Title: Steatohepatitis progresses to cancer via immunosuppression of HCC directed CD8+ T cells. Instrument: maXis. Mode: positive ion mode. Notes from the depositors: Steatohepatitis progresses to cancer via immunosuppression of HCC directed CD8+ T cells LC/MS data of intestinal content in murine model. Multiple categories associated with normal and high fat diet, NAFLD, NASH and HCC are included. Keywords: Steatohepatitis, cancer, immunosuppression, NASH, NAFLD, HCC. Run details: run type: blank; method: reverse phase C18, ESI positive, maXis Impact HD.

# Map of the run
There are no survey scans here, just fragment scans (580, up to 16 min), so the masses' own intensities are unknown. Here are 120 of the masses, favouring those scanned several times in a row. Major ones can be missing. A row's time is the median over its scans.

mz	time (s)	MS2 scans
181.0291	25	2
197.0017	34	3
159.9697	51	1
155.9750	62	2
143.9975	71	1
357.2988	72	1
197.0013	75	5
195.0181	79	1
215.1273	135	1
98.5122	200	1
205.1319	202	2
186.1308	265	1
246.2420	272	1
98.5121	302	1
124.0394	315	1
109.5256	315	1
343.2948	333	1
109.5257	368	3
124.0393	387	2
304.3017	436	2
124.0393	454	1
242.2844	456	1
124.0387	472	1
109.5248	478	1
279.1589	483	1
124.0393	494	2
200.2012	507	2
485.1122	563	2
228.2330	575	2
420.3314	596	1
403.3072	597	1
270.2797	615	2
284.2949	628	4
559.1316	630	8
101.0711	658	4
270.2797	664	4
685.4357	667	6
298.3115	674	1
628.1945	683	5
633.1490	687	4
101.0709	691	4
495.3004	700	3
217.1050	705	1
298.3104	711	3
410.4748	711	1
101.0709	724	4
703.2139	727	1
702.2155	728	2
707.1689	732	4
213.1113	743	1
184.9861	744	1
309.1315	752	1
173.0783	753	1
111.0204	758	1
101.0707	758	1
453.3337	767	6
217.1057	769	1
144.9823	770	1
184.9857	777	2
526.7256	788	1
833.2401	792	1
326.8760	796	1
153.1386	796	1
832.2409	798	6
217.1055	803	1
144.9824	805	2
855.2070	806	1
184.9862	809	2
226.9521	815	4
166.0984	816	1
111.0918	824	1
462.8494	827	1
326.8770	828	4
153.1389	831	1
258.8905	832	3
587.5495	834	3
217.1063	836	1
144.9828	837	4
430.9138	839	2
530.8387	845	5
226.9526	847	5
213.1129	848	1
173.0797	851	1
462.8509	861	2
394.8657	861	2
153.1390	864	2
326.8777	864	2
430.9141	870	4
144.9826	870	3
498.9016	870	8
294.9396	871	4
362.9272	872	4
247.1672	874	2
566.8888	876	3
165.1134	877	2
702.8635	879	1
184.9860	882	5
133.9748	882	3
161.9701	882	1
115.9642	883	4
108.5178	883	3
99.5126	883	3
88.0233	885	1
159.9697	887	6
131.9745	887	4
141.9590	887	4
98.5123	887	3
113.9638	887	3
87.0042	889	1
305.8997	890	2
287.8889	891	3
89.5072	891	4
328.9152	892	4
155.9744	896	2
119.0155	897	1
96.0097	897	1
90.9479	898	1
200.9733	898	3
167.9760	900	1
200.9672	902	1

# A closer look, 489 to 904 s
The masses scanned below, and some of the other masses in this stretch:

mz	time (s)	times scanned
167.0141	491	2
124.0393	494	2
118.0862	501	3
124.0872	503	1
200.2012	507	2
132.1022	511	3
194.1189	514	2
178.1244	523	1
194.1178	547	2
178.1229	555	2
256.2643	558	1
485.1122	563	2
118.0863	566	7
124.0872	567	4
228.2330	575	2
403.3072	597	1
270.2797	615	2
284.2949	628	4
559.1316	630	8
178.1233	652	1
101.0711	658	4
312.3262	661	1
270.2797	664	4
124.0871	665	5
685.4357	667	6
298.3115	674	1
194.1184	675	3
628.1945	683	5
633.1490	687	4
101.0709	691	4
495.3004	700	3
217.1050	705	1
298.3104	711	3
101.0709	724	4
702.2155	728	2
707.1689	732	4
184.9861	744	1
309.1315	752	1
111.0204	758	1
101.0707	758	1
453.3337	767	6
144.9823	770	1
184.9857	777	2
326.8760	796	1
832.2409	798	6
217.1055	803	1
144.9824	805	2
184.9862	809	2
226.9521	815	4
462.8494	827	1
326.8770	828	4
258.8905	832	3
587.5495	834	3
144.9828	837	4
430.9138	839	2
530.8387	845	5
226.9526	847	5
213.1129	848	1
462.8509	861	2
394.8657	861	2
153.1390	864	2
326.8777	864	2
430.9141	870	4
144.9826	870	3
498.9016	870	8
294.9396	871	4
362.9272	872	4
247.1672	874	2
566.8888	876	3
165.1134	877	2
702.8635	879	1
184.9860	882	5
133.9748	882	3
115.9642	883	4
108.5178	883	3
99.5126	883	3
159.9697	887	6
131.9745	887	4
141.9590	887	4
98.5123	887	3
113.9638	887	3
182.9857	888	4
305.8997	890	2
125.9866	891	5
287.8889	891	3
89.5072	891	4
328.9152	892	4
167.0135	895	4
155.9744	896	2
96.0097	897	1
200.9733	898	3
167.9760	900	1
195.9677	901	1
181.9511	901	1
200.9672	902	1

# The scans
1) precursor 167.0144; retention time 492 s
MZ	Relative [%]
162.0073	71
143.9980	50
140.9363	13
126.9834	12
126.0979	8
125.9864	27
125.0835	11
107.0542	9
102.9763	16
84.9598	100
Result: Likely manganese adduct ion: MnC6H10NO+.

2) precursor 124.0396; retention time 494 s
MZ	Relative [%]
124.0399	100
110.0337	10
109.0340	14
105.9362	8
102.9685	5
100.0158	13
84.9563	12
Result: The ion is C6H6NO2+. This scan alone may not settle the call.

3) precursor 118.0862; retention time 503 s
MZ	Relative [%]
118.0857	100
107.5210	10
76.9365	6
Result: The ion is C5H12NO2+. This scan alone may not settle the call.

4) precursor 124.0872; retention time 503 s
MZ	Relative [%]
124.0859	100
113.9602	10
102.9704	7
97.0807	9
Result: The ion is C6H10N3+. This scan alone may not settle the call.

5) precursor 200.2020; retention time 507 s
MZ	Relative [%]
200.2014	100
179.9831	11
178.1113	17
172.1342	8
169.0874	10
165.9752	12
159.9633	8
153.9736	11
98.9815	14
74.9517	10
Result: Ion formula probably C12H26NO+. This scan alone may not settle the call.

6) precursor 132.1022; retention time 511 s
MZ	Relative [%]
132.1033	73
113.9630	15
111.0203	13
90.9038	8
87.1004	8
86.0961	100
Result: Tentatively Leucine, CC(C)CC(N)C(=O)O or a related isomer (C6H13NO2, [M+H]+). Class: Carboxylic acids and derivatives.
Assigned peaks:
  86.0961: C5H12N+ loss of CH2O2
  132.1033: precursor

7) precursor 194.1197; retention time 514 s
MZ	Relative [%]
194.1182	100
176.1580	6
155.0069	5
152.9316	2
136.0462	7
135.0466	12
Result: The ion is C11H16NO2+. This scan alone may not settle the call.

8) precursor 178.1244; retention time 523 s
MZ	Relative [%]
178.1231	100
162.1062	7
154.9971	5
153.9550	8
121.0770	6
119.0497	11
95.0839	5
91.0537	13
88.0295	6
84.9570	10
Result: The ion is C11H16NO+. This scan alone may not settle the call.

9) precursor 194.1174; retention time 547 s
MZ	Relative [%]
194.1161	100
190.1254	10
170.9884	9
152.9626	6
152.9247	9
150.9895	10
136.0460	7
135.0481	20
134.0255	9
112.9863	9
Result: The ion is C11H16NO2+. This scan alone may not settle the call.

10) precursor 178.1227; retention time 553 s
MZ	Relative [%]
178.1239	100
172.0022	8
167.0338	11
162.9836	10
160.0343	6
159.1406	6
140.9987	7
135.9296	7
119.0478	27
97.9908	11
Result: The ion is C11H16NO+. This scan alone may not settle the call.

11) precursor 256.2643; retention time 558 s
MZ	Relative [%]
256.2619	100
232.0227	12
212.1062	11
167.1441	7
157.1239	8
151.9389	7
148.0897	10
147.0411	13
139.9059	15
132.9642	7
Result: The ion is C16H34NO+. This scan alone may not settle the call.

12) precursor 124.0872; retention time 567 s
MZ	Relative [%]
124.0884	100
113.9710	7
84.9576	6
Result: Ion formula probably C6H10N3+. This scan alone may not settle the call.

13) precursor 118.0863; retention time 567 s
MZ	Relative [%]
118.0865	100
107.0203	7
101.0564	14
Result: Ion formula probably C5H12NO2+. This scan alone may not settle the call.

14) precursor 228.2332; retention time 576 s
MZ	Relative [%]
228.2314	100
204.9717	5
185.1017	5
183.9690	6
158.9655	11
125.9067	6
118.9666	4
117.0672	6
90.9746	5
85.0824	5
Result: Ion formula probably C14H30NO+. This scan alone may not settle the call.

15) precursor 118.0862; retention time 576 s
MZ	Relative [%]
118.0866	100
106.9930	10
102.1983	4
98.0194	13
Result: The ion is C5H12NO2+. This scan alone may not settle the call.

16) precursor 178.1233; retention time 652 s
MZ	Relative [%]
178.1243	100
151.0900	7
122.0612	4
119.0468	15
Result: The ion is C11H16NO+. This scan alone may not settle the call.

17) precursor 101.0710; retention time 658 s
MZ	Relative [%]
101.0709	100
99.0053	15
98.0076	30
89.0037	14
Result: The ion is C4H9N2O+. This scan alone may not settle the call.

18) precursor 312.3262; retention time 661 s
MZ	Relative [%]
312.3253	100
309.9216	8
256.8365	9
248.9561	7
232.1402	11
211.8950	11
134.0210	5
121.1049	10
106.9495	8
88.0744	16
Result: The ion is C20H42NO+. This scan alone may not settle the call.

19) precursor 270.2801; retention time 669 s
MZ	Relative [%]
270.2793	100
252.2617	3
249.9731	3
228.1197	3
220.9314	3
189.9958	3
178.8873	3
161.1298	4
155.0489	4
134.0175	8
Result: Ion formula probably C17H36NO+. This scan alone may not settle the call.

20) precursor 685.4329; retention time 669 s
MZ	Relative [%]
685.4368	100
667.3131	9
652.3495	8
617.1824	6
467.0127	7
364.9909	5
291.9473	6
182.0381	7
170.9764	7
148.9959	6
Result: Ion formula probably C42H63NaO4P+. Another ion of the same compound would help confirm this.

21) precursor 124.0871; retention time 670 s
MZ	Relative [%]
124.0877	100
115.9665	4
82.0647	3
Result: Ion formula probably C6H10N3+.

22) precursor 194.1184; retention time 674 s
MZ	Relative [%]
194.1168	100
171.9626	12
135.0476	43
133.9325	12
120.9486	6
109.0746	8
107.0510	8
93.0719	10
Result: Ion formula probably C11H16NO2+. This scan alone may not settle the call.

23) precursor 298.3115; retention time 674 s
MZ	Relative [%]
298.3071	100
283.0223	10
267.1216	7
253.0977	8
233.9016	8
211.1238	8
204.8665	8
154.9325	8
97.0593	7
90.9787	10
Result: Ion formula probably C19H40NO+. This scan alone may not settle the call.

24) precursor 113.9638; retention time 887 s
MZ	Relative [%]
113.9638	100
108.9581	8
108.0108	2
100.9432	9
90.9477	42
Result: Likely iron adduct ion: FeC2H4NO+.

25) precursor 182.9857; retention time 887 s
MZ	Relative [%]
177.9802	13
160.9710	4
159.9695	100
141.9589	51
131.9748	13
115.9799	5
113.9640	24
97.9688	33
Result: Likely inorganic or metal-containing ion.

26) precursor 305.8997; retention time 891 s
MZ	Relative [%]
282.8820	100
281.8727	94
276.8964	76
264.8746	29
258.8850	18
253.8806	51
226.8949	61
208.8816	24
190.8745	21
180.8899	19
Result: Likely inorganic or metal-containing ion. This scan alone may not settle the call.

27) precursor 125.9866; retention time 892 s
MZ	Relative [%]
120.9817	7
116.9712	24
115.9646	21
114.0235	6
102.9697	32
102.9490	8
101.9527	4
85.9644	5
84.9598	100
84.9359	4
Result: Likely inorganic or metal-containing ion.

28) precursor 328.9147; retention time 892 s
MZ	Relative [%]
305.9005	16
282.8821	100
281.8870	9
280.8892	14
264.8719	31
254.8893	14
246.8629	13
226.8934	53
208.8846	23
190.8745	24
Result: Likely inorganic or metal-containing ion.

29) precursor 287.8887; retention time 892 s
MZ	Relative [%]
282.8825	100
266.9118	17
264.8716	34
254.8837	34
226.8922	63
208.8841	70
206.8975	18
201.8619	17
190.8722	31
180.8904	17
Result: Likely inorganic or metal-containing ion. This scan alone may not settle the call.

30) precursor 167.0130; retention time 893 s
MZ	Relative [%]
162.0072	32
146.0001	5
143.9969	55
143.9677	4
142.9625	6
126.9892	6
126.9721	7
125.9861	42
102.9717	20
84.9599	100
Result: Likely inorganic or metal-containing ion.

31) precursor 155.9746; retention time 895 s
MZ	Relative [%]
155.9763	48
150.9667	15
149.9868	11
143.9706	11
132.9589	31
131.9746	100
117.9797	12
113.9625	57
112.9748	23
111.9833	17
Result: Likely iron adduct ion: FeC4H6NO2+. This scan alone may not settle the call.

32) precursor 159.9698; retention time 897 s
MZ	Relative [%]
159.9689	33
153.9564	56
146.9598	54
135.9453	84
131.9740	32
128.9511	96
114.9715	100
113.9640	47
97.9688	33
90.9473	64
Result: Likely inorganic or metal-containing ion.

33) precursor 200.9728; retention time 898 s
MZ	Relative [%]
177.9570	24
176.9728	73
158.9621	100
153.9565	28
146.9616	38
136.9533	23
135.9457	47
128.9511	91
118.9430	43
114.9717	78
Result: Likely inorganic or metal-containing ion.

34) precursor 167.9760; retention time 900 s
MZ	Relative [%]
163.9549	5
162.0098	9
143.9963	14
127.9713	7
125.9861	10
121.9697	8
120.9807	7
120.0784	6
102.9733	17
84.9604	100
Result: Likely inorganic or metal-containing ion.

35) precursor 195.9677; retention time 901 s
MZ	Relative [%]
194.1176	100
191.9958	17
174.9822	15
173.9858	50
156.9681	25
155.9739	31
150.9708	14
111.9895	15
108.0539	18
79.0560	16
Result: Likely inorganic or metal-containing ion. This scan alone may not settle the call.

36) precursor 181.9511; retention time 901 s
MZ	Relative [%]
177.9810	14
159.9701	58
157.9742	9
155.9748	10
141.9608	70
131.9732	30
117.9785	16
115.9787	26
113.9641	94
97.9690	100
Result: Likely inorganic or metal-containing ion.

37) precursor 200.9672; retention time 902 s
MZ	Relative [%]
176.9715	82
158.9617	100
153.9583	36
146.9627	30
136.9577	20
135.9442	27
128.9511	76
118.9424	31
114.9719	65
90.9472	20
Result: Likely inorganic or metal-containing ion. This scan alone may not settle the call.

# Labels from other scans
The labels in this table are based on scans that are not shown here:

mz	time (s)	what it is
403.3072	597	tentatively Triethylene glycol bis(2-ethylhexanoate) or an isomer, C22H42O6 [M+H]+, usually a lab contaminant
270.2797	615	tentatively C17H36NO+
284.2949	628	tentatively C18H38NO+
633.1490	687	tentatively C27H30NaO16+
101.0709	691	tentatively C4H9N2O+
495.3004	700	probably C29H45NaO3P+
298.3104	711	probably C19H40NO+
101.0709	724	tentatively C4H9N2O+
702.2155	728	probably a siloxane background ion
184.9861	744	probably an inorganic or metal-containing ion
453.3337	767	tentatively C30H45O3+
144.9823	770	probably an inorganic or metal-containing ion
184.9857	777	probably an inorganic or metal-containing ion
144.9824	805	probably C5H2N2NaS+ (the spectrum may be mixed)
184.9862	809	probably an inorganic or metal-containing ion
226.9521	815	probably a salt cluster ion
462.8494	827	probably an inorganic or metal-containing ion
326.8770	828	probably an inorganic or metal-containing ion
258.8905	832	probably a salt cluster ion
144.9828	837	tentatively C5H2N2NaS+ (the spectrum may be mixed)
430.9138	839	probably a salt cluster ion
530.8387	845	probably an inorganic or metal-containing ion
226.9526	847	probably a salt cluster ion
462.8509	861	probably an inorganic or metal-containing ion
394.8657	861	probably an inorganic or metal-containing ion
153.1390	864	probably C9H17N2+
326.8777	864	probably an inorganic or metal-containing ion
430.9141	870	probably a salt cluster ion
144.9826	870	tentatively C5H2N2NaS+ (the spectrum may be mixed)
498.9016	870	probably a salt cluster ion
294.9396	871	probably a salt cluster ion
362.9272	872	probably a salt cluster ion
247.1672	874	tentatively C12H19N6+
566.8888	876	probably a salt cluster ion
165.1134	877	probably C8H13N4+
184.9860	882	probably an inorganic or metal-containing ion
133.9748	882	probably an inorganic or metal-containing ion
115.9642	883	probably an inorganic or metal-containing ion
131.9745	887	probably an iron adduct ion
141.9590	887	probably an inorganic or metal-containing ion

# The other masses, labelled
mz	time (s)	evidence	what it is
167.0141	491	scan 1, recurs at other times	probably a manganese adduct ion (perhaps background, or a peak's tail)
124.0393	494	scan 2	probably C6H6NO2+
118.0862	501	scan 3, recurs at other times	probably C5H12NO2+ (perhaps background, or a peak's tail)
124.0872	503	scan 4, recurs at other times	probably C6H10N3+ (perhaps background, or a peak's tail)
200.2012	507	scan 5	tentatively C12H26NO+
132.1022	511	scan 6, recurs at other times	tentatively Leucine or an isomer, C6H13NO2 [M+H]+ (perhaps background, or a peak's tail)
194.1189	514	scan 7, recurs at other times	probably C11H16NO2+ (perhaps background, or a peak's tail)
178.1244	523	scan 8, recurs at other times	probably C11H16NO+ (perhaps background, or a peak's tail)
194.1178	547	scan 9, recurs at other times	probably C11H16NO2+ (perhaps background, or a peak's tail)
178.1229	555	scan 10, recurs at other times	probably C11H16NO+ (perhaps background, or a peak's tail)
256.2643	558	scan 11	probably C16H34NO+
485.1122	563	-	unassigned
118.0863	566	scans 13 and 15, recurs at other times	tentatively C5H12NO2+ (perhaps background, or a peak's tail)
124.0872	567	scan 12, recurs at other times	tentatively C6H10N3+ (perhaps background, or a peak's tail)
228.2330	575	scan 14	tentatively C14H30NO+
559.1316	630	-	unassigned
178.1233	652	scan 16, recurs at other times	probably C11H16NO+ (perhaps background, or a peak's tail)
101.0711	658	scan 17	probably C4H9N2O+
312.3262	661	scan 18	probably C20H42NO+
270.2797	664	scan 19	tentatively C17H36NO+
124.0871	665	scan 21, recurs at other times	tentatively C6H10N3+ (perhaps background, or a peak's tail)
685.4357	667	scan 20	tentatively C42H63NaO4P+
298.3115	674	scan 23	tentatively C19H40NO+
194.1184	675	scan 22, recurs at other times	tentatively C11H16NO2+ (perhaps background, or a peak's tail)
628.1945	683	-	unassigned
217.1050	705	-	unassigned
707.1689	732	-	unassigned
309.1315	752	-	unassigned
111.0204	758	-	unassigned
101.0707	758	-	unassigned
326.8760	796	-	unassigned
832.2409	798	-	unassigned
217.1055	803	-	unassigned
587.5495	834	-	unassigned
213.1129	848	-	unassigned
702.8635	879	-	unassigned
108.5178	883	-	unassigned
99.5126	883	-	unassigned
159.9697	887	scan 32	probably an inorganic or metal-containing ion
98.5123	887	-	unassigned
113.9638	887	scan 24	probably an iron adduct ion
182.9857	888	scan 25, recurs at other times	probably an inorganic or metal-containing ion (perhaps background, or a peak's tail)
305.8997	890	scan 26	probably an inorganic or metal-containing ion
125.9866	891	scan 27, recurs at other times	probably an inorganic or metal-containing ion (perhaps background, or a peak's tail)
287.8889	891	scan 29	probably an inorganic or metal-containing ion
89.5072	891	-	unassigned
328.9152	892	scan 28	probably an inorganic or metal-containing ion
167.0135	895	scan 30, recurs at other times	probably an inorganic or metal-containing ion (perhaps background, or a peak's tail)
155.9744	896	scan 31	probably an iron adduct ion
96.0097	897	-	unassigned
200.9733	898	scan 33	probably an inorganic or metal-containing ion
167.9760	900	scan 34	probably an inorganic or metal-containing ion
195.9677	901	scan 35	probably an inorganic or metal-containing ion
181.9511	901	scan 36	probably an inorganic or metal-containing ion
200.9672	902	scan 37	probably an inorganic or metal-containing ion